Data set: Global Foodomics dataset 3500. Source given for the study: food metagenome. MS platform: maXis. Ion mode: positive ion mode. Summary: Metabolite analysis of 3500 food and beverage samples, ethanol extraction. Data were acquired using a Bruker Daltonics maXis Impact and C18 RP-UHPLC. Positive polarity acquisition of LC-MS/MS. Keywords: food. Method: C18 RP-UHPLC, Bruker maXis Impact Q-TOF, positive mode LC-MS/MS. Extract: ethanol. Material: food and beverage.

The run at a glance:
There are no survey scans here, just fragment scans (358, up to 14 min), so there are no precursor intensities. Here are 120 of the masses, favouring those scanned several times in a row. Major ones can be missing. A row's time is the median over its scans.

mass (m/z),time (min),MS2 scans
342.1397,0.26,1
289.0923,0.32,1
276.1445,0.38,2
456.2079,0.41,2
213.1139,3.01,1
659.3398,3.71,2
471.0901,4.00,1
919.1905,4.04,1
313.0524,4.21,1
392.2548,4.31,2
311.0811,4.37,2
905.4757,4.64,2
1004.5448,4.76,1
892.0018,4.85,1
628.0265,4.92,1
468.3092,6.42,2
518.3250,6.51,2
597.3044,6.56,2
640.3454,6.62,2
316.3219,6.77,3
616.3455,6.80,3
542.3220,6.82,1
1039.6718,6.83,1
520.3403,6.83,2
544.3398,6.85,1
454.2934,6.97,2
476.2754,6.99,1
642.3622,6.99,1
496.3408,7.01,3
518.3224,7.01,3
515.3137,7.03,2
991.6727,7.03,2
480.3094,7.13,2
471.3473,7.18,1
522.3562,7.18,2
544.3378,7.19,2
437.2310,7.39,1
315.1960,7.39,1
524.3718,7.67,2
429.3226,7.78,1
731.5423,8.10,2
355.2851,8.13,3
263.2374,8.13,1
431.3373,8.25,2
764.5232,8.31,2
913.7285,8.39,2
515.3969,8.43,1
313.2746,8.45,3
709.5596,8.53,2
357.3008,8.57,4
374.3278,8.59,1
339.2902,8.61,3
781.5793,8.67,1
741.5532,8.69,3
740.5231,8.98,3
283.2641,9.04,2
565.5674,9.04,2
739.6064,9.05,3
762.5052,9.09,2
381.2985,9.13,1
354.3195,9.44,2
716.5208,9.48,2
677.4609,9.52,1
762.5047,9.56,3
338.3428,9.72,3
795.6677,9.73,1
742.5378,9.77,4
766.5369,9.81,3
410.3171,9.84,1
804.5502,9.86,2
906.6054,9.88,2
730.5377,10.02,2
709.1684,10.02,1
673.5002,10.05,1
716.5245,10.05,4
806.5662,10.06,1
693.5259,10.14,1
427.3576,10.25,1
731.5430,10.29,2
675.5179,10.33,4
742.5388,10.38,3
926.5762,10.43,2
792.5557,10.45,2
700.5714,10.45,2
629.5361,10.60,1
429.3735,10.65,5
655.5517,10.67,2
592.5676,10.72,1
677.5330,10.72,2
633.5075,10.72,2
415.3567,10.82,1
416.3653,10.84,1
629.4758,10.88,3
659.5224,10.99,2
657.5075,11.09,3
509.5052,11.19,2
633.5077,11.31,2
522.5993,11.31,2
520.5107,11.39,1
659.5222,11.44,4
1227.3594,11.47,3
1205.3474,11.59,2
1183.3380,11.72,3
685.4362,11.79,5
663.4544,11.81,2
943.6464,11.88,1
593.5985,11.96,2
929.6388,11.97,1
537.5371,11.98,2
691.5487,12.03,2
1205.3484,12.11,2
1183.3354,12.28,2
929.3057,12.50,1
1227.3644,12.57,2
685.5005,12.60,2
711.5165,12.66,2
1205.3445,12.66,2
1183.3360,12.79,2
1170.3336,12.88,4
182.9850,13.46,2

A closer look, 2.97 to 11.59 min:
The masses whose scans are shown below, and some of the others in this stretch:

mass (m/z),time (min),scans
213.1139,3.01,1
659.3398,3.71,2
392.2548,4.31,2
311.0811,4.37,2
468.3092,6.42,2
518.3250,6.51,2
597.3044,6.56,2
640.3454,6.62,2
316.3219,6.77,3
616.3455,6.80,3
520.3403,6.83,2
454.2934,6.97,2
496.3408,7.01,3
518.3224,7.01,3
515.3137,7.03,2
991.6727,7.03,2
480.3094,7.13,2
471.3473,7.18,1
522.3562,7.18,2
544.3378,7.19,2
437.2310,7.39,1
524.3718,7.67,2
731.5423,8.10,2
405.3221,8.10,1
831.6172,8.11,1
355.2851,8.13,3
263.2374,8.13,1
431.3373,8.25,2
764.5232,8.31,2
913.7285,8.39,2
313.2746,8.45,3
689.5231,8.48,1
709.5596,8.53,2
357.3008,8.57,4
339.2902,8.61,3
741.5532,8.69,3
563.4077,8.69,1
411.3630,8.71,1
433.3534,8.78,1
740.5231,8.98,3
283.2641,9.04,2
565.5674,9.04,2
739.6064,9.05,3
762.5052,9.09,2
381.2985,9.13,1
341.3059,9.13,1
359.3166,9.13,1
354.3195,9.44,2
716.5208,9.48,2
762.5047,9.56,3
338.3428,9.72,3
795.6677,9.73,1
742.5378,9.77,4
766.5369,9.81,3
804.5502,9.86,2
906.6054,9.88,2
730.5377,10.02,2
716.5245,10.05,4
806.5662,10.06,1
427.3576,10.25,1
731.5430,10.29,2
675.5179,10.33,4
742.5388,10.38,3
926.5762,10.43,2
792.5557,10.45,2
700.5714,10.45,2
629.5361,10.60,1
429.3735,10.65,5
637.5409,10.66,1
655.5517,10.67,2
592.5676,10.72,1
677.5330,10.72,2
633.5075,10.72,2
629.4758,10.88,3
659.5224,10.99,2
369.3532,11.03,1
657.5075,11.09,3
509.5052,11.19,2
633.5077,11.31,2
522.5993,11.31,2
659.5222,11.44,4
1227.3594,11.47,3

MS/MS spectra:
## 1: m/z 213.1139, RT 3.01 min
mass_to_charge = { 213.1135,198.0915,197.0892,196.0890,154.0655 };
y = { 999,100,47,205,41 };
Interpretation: Composition C12H13N4+; not identified further. A better scan would help confirm this.

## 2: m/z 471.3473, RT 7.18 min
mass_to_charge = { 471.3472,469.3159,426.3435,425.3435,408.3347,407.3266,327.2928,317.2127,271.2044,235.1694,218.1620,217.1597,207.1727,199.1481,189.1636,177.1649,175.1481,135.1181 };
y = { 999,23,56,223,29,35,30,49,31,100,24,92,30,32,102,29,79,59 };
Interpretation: [M+H]+ of C30H46O4; best candidate, uncertain: enoxolone, CC1(C(=O)O)CCC2(C)CCC3(C)C(=CC(=O)C4C5(C)CCC(O)C(C)(C)C5CCC43C)C2C1. (p = 0.59).
Peaks:
- 135.1181: C10H15+
- 175.1481: C13H19+
- 177.1649: C13H21+
- 189.1636: C14H21+
- 199.1481: C15H19+
- 217.1597: C15H21O+
- 235.1694: C15H23O2+
- 317.2127: C20H29O3+
- 425.3435: C29H45O2+ (CH2O2 lost)
- 471.3472: precursor
Candidates for C30H46O4 [M+H]+, with the chance of each:
- enoxolone, CC1(C(=O)O)CCC2(C)CCC3(C)C(=CC(=O)C4C5(C)CCC(O)C(C)(C)C5CCC43C)C2C1 (0.59)
- Obtusilin, CC1CCC2(C(=O)O)CCC3(C)C(=CC(=O)C4C5(C)CCC(O)C(C)(C)C5CCC43C)C2C1C (0.07)
- CC1(C)CCC2(C(=O)O)CCC3(C)C(=CC(=O)C4C5(C)CCC(O)C(C)(C)C5CCC43C)C2C1 (0.05)
- not listed (0.29)

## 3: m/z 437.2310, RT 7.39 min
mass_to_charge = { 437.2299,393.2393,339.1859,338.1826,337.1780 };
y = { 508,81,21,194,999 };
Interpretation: Tentative composition C25H34NaO5+. (p = 0.66).
Peaks:
- 337.1780: C20H26NaO3+
- 393.2393: C24H34NaO3+ (CO2 lost)
- 437.2299: precursor

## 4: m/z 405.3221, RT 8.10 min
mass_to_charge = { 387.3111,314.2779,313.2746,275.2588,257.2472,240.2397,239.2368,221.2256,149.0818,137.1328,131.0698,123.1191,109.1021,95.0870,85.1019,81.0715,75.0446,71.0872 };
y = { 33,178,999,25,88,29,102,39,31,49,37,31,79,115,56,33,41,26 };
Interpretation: Tentatively [3-(2,3-dihydroxypropoxy)-2-hydroxypropyl] hexadecanoate, CCCCCCCCCCCCCCCC(=O)OCC(O)COCC(O)CO or a related isomer (C22H44O6, [M+H]+). (p = 0.51). Likely class: Glycerolipids.
Peaks:
- 75.0446: C3H7O2+
- 85.1019: C6H13+
- 109.1021: C8H13+
- 137.1328: C10H17+
- 239.2368: C16H31O+
- 257.2472: C16H33O2+
- 313.2746: C19H37O3+ (C3H8O3 lost)
Candidates for C22H44O6 [M+H]+, with the chance of each:
- [3-(2,3-dihydroxypropoxy)-2-hydroxypropyl] hexadecanoate, CCCCCCCCCCCCCCCC(=O)OCC(O)COCC(O)CO (0.29)
- CCCCCCCCCCCCCCCC(=O)OC(CO)COCC(O)CO (in silico) (0.03)
- not listed (0.68)

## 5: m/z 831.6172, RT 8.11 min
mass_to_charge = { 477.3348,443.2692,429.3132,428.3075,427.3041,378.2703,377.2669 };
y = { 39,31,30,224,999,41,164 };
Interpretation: Appears at about the same time as scan 4, and together they fit one molecule, C22H44O6, as [M+H]+ there and [2M+Na]+ here. Tentatively [3-(2,3-dihydroxypropoxy)-2-hydroxypropyl] hexadecanoate, CCCCCCCCCCCCCCCC(=O)OCC(O)COCC(O)CO or a related isomer (C22H44O6, [2M+Na]+). (p = 0.50). Likely class: Glycerolipids. This ion alone may not settle the call.
Peaks:
- 427.3041: C22H44NaO6+

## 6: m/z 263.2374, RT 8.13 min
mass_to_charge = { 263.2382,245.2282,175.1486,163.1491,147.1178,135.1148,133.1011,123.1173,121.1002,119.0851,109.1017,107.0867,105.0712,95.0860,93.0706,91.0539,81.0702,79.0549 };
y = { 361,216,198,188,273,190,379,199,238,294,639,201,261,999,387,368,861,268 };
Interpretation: Composition C18H31O+; not identified further. (p = 1.00). Likely class: Fatty Acyls.
Peaks:
- 79.0549: C6H7+
- 81.0702: C6H9+
- 91.0539: C7H7+
- 93.0706: C7H9+
- 95.0860: C7H11+
- 107.0867: C8H11+
- 109.1017: C8H13+
- 119.0851: C9H11+
- 123.1173: C9H15+
- 133.1011: C10H13+
- 147.1178: C11H15+
- 163.1491: C12H19+
- 175.1486: C13H19+ (C5H12O lost)
- 263.2382: precursor

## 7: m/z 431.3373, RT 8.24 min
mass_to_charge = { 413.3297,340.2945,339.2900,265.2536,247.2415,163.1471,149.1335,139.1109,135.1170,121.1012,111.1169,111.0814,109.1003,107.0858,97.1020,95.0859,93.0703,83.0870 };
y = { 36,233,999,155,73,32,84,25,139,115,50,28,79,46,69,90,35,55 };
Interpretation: Ion C24H47O6+, likely [M+H]+ of C24H46O6; structure open. (p = 0.99). Likely class: Glycerolipids.
Peaks:
- 95.0859: C7H11+
- 97.1020: C7H13+
- 107.0858: C8H11+
- 111.1169: C8H15+
- 121.1012: C9H13+
- 135.1170: C10H15+
- 149.1335: C11H17+
- 265.2536: C18H33O+
- 339.2900: C21H39O3+ (C3H8O3 lost)
Candidates for C24H46O6 [M+H]+, with the chance of each:
- Diglyceryl monooleate, CCCCCCCCC=CCCCCCCCC(=O)OCC(O)COCC(O)CO (0.18)
- [2-(2,3-dihydroxypropoxy)-3-hydroxypropyl] octadec-9-enoate, CCCCCCCCC=CCCCCCCCC(=O)OCC(CO)OCC(O)CO (0.15)
- CCCCCCCCC=CCCCCCCCC(=O)OC(CO)COCC(O)CO (0.10)
- not listed (0.57)

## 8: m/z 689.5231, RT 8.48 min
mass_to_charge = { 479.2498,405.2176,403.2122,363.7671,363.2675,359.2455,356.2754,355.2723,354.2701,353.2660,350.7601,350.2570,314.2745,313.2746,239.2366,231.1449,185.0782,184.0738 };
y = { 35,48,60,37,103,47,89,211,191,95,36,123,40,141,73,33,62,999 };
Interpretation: Tentative composition C37H74N2O7P+. (p = 0.77).
Peaks:
- 184.0738: C5H15NO4P+
- 239.2366: C16H31O+
- 313.2746: C19H37O3+
- 350.2570: C20H34N2O3+•
- 355.2723: C16H40N2O4P+
- 359.2455: C18H36N2O3P+
- 405.2176: C18H34N2O6P+

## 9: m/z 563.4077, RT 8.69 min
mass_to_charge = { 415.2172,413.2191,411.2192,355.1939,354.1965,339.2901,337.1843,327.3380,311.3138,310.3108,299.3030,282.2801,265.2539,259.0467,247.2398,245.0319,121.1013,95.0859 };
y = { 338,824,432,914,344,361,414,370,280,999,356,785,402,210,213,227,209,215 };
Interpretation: Fragments with one fitting formula: 121.1013 C9H13+, 95.0859 C7H11+.

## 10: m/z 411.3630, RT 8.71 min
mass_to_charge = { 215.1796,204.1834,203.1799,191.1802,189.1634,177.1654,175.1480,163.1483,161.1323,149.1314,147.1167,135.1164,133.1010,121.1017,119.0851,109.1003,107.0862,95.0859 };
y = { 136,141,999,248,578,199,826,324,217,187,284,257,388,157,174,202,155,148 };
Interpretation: Ion C29H47O+, likely [M+H]+ of C29H46O; structure open. (p = 0.83).
Peaks:
- 95.0859: C7H11+
- 107.0862: C8H11+
- 119.0851: C9H11+
- 121.1017: C9H13+
- 133.1010: C10H13+
- 135.1164: C10H15+
- 147.1167: C11H15+
- 161.1323: C12H17+
- 163.1483: C12H19+
- 175.1480: C13H19+
- 189.1634: C14H21+
- 191.1802: C14H23+
- 203.1799: C15H23+
- 215.1796: C16H23+
Candidates for C29H46O [M+H]+, with the chance of each:
- CC1(C)CCC2CCC3(C)C(=CCC4C5(C)CCC(=O)C(C)(C)C5CCC43C)C2C1 (0.25)
- CC1CCC2(C)CCC3(C)C(=CCC4C5(C)CCC(=O)C(C)C5CCC43C)C2C1C (0.03)
- not listed (0.72)

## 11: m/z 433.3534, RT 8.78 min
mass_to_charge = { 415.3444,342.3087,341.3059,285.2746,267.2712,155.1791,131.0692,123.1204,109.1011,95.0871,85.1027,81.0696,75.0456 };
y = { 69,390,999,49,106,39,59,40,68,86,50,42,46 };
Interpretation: Tentatively 3-(2,3-Dihydroxypropoxy)-2-hydroxypropyl stearate, CCCCCCCCCCCCCCCCCC(=O)OCC(O)COCC(O)CO or a related isomer (C24H48O6, [M+H]+). (p = 0.50). Likely class: Glycerolipids. A better scan would help confirm this.
Peaks:
- 81.0696: C6H9+
- 109.1011: C8H13+
- 341.3059: C21H41O3+ (C3H8O3 lost)
- 415.3444: C24H47O5+ (H2O lost)

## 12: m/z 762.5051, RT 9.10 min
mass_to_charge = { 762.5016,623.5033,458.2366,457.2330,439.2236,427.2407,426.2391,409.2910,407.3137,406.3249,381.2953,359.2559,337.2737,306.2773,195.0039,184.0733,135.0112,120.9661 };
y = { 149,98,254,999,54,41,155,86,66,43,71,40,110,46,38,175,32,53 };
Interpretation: Tentatively LNAPE 18:2/N-18:2, CCCCCC=CCC=CCCCCCCCC(=O)NCCOP(=O)(O)OCC(O)COC(=O)CCCCCCCC=CCC=CCCCCC or a related isomer (C41H74NO8P, [M+Na]+). (p = 0.65). Likely class: Glycerophospholipids.
Peaks:
- 306.2773: C18H37NNaO+
- 337.2737: C21H37O3+
- 407.3137: C23H44NaO4+
- 409.2910: C31H37+
- 426.2391: C20H38NNaO5P+
- 457.2330: C21H39NaO7P+
- 762.5016: precursor

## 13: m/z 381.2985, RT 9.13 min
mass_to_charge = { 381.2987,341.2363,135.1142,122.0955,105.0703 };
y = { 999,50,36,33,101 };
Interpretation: Tentative composition C21H42NaO4+. (p = 0.72).
Peaks:
- 105.0703: C8H9+
- 381.2987: precursor
Candidates for C21H42O4 [M+Na]+, with the chance of each:
- 2-methoxyethyl 12-hydroxyoctadecanoate, CCCCCCC(O)CCCCCCCCCCC(=O)OCCOC (0.06)
- 2-(2-methoxyethoxy)ethyl hexadecanoate, CCCCCCCCCCCCCCCC(=O)OCCOCCOC (in silico) (0.06)
- 2-hydroxypropyl 12-hydroxyoctadecanoate, CCCCCCC(O)CCCCCCCCCCC(=O)OCC(C)O (0.04)
- not listed (0.84)

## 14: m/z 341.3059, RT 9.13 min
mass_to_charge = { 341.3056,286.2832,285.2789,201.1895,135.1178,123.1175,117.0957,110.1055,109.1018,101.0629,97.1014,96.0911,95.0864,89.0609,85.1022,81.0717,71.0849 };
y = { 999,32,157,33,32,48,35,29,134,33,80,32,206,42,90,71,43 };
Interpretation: A weak lead: MG 18:0, C21H42O4, [M+H-H2O]+. (p = 0.66).
Peaks:
- 71.0849: C5H11+
- 85.1022: C6H13+
- 95.0864: C7H11+
- 97.1014: C7H13+
- 109.1018: C8H13+
- 123.1175: C9H15+
- 135.1178: C10H15+
- 285.2789: C18H37O2+ (C3H4O lost)
- 341.3056: precursor

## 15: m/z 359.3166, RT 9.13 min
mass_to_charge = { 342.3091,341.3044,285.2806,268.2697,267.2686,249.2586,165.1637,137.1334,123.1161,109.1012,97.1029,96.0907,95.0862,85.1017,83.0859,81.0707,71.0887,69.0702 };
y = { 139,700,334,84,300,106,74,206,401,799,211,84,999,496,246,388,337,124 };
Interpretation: Elutes with scan 14, and together they fit one molecule, C21H42O4, as [M+H-H2O]+ there and [M+H]+ here. Level 3: C21H42O4 | [M+H]+ | MG 18:0 or isomer. The spectrum gives chain length, not branching or attachment site. Compound class: monoacylglycerol.
Peaks:
- 69.0702: C5H9+
- 81.0707: C6H9+
- 83.0859: C6H11+
- 85.1017: C6H13+
- 95.0862: C7H11+
- 109.1012: C8H13+
- 137.1334: C10H17+
- 165.1637: C12H21+
- 249.2586: C18H33+
- 267.2686: C18H35O+ (C3H8O3 lost)
- 285.2806: C18H37O2+ (C3H6O2 lost)
- 341.3044: C21H41O3+ (H2O lost)

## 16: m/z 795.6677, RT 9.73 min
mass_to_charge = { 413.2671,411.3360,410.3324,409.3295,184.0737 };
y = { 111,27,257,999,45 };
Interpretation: Tentative composition C46H92NaO8+. (p = 0.66).
Peaks:
- 409.3295: C23H46NaO4+

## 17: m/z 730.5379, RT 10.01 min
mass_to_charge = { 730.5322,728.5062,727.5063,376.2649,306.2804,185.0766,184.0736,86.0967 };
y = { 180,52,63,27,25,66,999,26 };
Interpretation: Level 3: PC 32:2 | C40H76NO8P | [M+H]+. Only the total of carbons and double bonds is known.
Peaks:
- 184.0736: C5H15NO4P+
- 730.5322: precursor

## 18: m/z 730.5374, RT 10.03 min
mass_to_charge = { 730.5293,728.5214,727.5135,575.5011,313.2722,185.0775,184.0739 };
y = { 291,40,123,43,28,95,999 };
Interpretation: Fragments are those of a phosphatidylcholine. Mass fits PC 32:2, C40H76NO8P, as [M+H]+. Only the total of carbons and double bonds is known.
Peaks:
- 184.0739: C5H15NO4P+

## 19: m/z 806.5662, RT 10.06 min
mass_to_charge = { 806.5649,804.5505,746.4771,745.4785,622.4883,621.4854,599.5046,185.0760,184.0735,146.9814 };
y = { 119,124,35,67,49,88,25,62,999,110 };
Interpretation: Ion C46H81NO8P+, likely [M+H]+ of C46H80NO8P; structure open. (p = 0.94). Likely class: Glycerophospholipids.
Peaks:
- 184.0735: C5H15NO4P+
- 621.4854: C34H70O7P+
- 806.5649: precursor

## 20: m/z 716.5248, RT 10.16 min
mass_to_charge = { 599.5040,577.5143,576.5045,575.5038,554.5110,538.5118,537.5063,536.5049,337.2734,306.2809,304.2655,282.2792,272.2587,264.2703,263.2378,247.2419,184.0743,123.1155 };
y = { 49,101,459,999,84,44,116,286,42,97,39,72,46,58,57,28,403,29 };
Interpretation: Composition C39H75NO8P+; not identified further. (p = 1.00). Likely class: Glycerophospholipids.
Peaks:
- 184.0743: C5H15NO4P+
- 263.2378: C18H31O+
- 264.2703: C18H34N+
- 272.2587: C16H34NO2+
- 282.2792: C18H36NO+
- 306.2809: C20H36NO+
- 337.2734: C21H37O3+
- 536.5049: C34H66NO3+
- 575.5038: C37H67O4+

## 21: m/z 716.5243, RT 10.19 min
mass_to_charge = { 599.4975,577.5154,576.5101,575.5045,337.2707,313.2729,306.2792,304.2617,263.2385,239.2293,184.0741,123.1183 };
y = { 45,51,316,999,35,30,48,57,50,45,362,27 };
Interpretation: Composition C39H75NO8P+; not identified further. (p = 1.00). Likely class: Glycerophospholipids.
Peaks:
- 184.0741: C5H15NO4P+
- 263.2385: C18H31O+
- 306.2792: C20H36NO+
- 575.5045: C37H67O4+

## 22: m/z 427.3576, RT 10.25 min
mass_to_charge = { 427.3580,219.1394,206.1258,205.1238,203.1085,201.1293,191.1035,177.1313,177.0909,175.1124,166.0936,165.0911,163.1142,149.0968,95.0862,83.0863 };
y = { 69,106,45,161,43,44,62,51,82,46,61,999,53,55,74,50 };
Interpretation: Composition C29H47O2+; not identified further. (p = 0.94). Likely class: Prenol lipids.
Peaks:
- 83.0863: C6H11+
- 95.0862: C7H11+
- 149.0968: C10H13O+
- 165.0911: C10H13O2+
- 175.1124: C12H15O+
- 177.0909: C11H13O2+
- 219.1394: C14H19O2+
- 427.3580: precursor
Candidates for C29H46O2 [M+H]+, with the chance of each:
- CC(C)=CCCC(C)=CCCC(C)CCCC1(C)CCc2c(C)c(O)c(C)c(C)c2O1 (0.48)
- not listed (0.52)

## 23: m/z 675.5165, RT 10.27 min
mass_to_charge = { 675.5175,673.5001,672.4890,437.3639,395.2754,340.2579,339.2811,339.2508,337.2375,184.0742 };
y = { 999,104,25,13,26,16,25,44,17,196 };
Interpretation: Ranked ion formulas (unconfirmed): C36H71N2O9+, score 0.49.

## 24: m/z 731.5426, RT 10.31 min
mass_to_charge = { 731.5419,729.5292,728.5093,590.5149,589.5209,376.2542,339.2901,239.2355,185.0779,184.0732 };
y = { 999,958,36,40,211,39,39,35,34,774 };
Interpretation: Tentative composition C40H77NO8P+. The selected precursor is its M+1 isotope peak. (p = 0.79)

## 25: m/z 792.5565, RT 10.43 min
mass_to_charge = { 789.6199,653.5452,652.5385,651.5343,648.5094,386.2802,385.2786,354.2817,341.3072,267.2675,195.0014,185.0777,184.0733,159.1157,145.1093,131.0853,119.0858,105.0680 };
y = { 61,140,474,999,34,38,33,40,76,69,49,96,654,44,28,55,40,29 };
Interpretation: Composition C45H79NO8P+; not identified further. (p = 1.00). Likely class: Glycerophospholipids.
Peaks:
- 131.0853: C10H11+
- 184.0733: C5H15NO4P+
- 341.3072: C21H41O3+

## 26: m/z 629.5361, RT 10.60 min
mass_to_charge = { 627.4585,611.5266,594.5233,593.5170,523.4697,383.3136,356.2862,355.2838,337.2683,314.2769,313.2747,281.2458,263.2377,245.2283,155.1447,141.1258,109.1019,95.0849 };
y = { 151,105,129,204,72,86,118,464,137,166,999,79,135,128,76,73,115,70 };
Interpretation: Mass differences fit H2O to 611.5266, 2 H2O to 593.5170. Fragments with one fitting formula: 109.1019 C8H13+.

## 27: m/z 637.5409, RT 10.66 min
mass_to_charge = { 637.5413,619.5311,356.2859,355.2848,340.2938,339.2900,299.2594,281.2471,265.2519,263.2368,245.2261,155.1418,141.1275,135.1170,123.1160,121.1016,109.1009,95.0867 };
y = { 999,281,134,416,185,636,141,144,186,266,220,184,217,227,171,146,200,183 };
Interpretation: Composition C39H73O6+; not identified further. (p = 1.00). Likely class: Glycerolipids.
Peaks:
- 95.0867: C7H11+
- 109.1009: C8H13+
- 121.1016: C9H13+
- 135.1170: C10H15+
- 141.1275: C9H17O+
- 245.2261: C18H29+
- 263.2368: C18H31O+
- 281.2471: C18H33O2+
- 299.2594: C18H35O3+
- 339.2900: C21H39O3+
- 355.2848: C21H39O4+
- 619.5311: C39H71O5+ (H2O lost)
- 637.5413: precursor

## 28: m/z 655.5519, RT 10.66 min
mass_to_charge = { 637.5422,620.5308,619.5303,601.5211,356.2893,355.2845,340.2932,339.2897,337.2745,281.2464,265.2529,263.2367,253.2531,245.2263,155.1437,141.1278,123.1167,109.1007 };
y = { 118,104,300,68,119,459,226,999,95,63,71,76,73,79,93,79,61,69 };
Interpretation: Tentative composition C39H75O7+.
Peaks:
- 109.1007: C8H13+
- 123.1167: C9H15+
- 141.1278: C9H17O+
- 155.1437: C10H19O+
- 245.2263: C18H29+
- 253.2531: C17H33O+
- 263.2367: C18H31O+
- 265.2529: C18H33O+
- 337.2745: C21H37O3+
- 339.2897: C21H39O3+
- 355.2845: C21H39O4+
- 601.5211: C39H69O4+ (3 H2O lost)
- 619.5303: C39H71O5+ (2 H2O lost)
- 637.5422: C39H73O6+ (H2O lost)

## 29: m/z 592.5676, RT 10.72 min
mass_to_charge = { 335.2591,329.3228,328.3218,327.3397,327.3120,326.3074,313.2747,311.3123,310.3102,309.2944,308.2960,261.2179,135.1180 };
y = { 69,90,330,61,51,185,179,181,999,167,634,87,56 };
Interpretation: Tentatively 2-(octadecanoylamino)ethyl (Z)-octadec-9-enoate, CCCCCCCCC=CCCCCCCCC(=O)OCCNC(=O)CCCCCCCCCCCCCCCCC or a related isomer (C38H73NO3, [M+H]+). (p = 0.55). Likely class: Fatty Acyls.
Peaks:
- 135.1180: C10H15+
- 308.2960: C20H38NO+
- 310.3102: C20H40NO+
- 313.2747: C19H37O3+
- 326.3074: C20H40NO2+
- 328.3218: C20H42NO2+

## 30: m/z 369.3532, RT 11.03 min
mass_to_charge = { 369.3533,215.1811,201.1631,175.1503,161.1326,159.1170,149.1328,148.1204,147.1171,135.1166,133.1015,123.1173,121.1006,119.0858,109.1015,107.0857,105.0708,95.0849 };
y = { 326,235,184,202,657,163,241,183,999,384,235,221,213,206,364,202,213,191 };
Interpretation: Composition C27H45+; not identified further. (p = 1.00). Likely class: Steroids and steroid derivatives.
Peaks:
- 95.0849: C7H11+
- 105.0708: C8H9+
- 107.0857: C8H11+
- 109.1015: C8H13+
- 119.0858: C9H11+
- 121.1006: C9H13+
- 123.1173: C9H15+
- 133.1015: C10H13+
- 135.1166: C10H15+
- 147.1171: C11H15+
- 149.1328: C11H17+
- 159.1170: C12H15+
- 161.1326: C12H17+
- 369.3533: precursor

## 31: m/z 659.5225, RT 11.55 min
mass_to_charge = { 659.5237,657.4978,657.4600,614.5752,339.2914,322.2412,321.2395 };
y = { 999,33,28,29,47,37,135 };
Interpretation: Ion C39H72NaO6+, likely [M+Na]+ of C39H72O6; structure open. A better scan would help confirm this. (p = 0.71).
Peaks:
- 321.2395: C18H34NaO3+
- 339.2914: C21H39O3+
- 659.5237: precursor

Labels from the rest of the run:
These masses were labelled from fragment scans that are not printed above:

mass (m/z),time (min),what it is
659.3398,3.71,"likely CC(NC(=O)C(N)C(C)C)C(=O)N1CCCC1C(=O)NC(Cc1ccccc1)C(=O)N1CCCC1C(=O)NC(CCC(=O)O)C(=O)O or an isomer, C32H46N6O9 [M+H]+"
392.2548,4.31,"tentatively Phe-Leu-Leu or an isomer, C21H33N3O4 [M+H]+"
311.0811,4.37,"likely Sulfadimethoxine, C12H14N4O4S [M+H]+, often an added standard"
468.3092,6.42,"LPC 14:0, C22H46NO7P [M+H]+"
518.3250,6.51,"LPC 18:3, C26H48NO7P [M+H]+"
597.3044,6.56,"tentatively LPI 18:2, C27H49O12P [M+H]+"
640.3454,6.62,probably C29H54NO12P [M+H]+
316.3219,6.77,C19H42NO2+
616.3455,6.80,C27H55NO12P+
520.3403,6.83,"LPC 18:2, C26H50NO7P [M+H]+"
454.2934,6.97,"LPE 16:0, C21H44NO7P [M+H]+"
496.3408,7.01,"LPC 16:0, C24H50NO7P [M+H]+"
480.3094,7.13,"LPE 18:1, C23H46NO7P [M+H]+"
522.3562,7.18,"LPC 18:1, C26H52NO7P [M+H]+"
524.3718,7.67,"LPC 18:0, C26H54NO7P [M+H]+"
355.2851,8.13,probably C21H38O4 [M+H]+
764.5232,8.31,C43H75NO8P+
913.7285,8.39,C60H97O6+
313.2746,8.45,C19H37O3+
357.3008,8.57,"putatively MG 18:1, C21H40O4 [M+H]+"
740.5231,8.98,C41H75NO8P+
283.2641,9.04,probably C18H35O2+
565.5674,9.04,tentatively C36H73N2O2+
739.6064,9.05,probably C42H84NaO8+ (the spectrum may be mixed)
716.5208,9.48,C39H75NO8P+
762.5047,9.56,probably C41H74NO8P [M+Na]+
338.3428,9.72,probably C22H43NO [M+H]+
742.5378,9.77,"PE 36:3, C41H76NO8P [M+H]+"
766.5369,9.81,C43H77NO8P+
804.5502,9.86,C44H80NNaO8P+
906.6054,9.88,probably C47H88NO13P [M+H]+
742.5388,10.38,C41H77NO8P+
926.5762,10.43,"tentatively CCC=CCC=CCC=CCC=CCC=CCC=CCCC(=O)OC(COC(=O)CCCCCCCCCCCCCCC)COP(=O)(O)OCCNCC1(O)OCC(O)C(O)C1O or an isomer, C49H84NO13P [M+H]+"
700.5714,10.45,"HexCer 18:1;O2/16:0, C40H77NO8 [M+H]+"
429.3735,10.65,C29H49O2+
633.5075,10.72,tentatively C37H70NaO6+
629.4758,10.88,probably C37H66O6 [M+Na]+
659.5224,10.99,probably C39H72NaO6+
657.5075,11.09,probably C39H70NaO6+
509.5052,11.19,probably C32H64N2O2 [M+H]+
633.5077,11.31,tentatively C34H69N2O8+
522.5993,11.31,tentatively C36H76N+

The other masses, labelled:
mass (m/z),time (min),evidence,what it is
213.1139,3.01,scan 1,probably C12H13N4+
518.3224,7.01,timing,probably [M+Na]+ of the molecule that gives 496.3408 (LPC 16:0)
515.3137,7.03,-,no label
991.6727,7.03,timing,probably [2M+H]+ of the molecule that gives 496.3408 (LPC 16:0)
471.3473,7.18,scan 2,"tentatively enoxolone, C30H46O4 [M+H]+"
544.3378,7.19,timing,probably [M+Na]+ of the molecule that gives 522.3562 (LPC 18:1)
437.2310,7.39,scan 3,tentatively C25H34NaO5+
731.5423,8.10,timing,probably [2M+Na]+ of the molecule that gives 355.2851 (C21H38O4)
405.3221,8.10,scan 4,"tentatively [3-(2,3-dihydroxypropoxy)-2-hydroxypropyl] hexadecanoate or an isomer, C22H44O6 [M+H]+, usually a lab contaminant"
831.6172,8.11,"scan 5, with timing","probably [2M+Na]+ of the molecule that gives 405.3221 (C22H44O6), usually a lab contaminant"
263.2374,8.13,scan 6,C18H31O+
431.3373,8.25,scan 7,probably C24H46O6 [M+H]+
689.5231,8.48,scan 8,tentatively C37H74N2O7P+
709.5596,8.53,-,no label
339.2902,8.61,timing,probably [M+H-H2O]+ of the molecule that gives 357.3008 (putatively MG 18:1)
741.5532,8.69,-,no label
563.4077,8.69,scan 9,no label
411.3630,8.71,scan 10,probably C29H46O [M+H]+
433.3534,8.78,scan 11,"tentatively 3-(2,3-Dihydroxypropoxy)-2-hydroxypropyl stearate or an isomer, C24H48O6 [M+H]+, usually a lab contaminant"
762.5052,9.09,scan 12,"tentatively LNAPE 18:2/N-18:2 or an isomer, C41H74NO8P [M+Na]+"
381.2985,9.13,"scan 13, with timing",probably [M+Na]+ of the molecule that gives 359.3166 (tentatively MG 18:0 or an isomer)
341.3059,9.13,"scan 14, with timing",probably [M+H-H2O]+ of the molecule that gives 359.3166 (tentatively MG 18:0 or an isomer)
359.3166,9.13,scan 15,"tentatively MG 18:0 or an isomer, C21H42O4 [M+H]+"
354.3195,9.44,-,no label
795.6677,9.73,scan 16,tentatively C46H92NaO8+
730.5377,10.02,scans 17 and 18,"PC 32:2, C40H76NO8P [M+H]+"
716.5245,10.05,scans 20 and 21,C39H75NO8P+
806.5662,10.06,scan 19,probably C46H80NO8P [M+H]+
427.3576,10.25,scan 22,C29H47O2+
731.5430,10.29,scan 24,perhaps an isotope peak of C40H77NO8P+
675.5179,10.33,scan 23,no label
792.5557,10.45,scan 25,C45H79NO8P+
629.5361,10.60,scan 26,no label
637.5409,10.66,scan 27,C39H73O6+
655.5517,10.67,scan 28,tentatively C39H75O7+
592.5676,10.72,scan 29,"tentatively 2-(octadecanoylamino)ethyl (Z)-octadec-9-enoate or an isomer, C38H73NO3 [M+H]+"
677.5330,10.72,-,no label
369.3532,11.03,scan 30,C27H45+
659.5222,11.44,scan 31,probably C39H72O6 [M+Na]+
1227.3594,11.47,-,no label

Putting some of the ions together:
- At 7.01 min, 3 masses probably come from one molecule, LPC 16:0 (C24H50NO7P): 496.3408 [M+H]+, 518.3224 [M+Na]+ and 991.6727 [2M+H]+.
- At 7.18 min, 2 masses probably come from one molecule, LPC 18:1 (C26H52NO7P): 522.3562 [M+H]+ and 544.3378 [M+Na]+.
- At 8.10 min, 2 masses probably come from one molecule, tentatively [3-(2,3-dihydroxypropoxy)-2-hydroxypropyl] hexadecanoate or an isomer (C22H44O6), usually a lab contaminant: 405.3221 [M+H]+ and 831.6172 [2M+Na]+.
- At 8.13 min, 2 masses probably come from one molecule, C21H38O4: 355.2851 [M+H]+ and 731.5423 [2M+Na]+.
- At 8.57 min, 2 masses probably come from one molecule, putatively MG 18:1 (C21H40O4): 357.3008 [M+H]+ and 339.2902 [M+H-H2O]+.
- At 9.13 min, 3 masses probably come from one molecule, tentatively MG 18:0 or an isomer (C21H42O4): 359.3166 [M+H]+, 381.2985 [M+Na]+ and 341.3059 [M+H-H2O]+.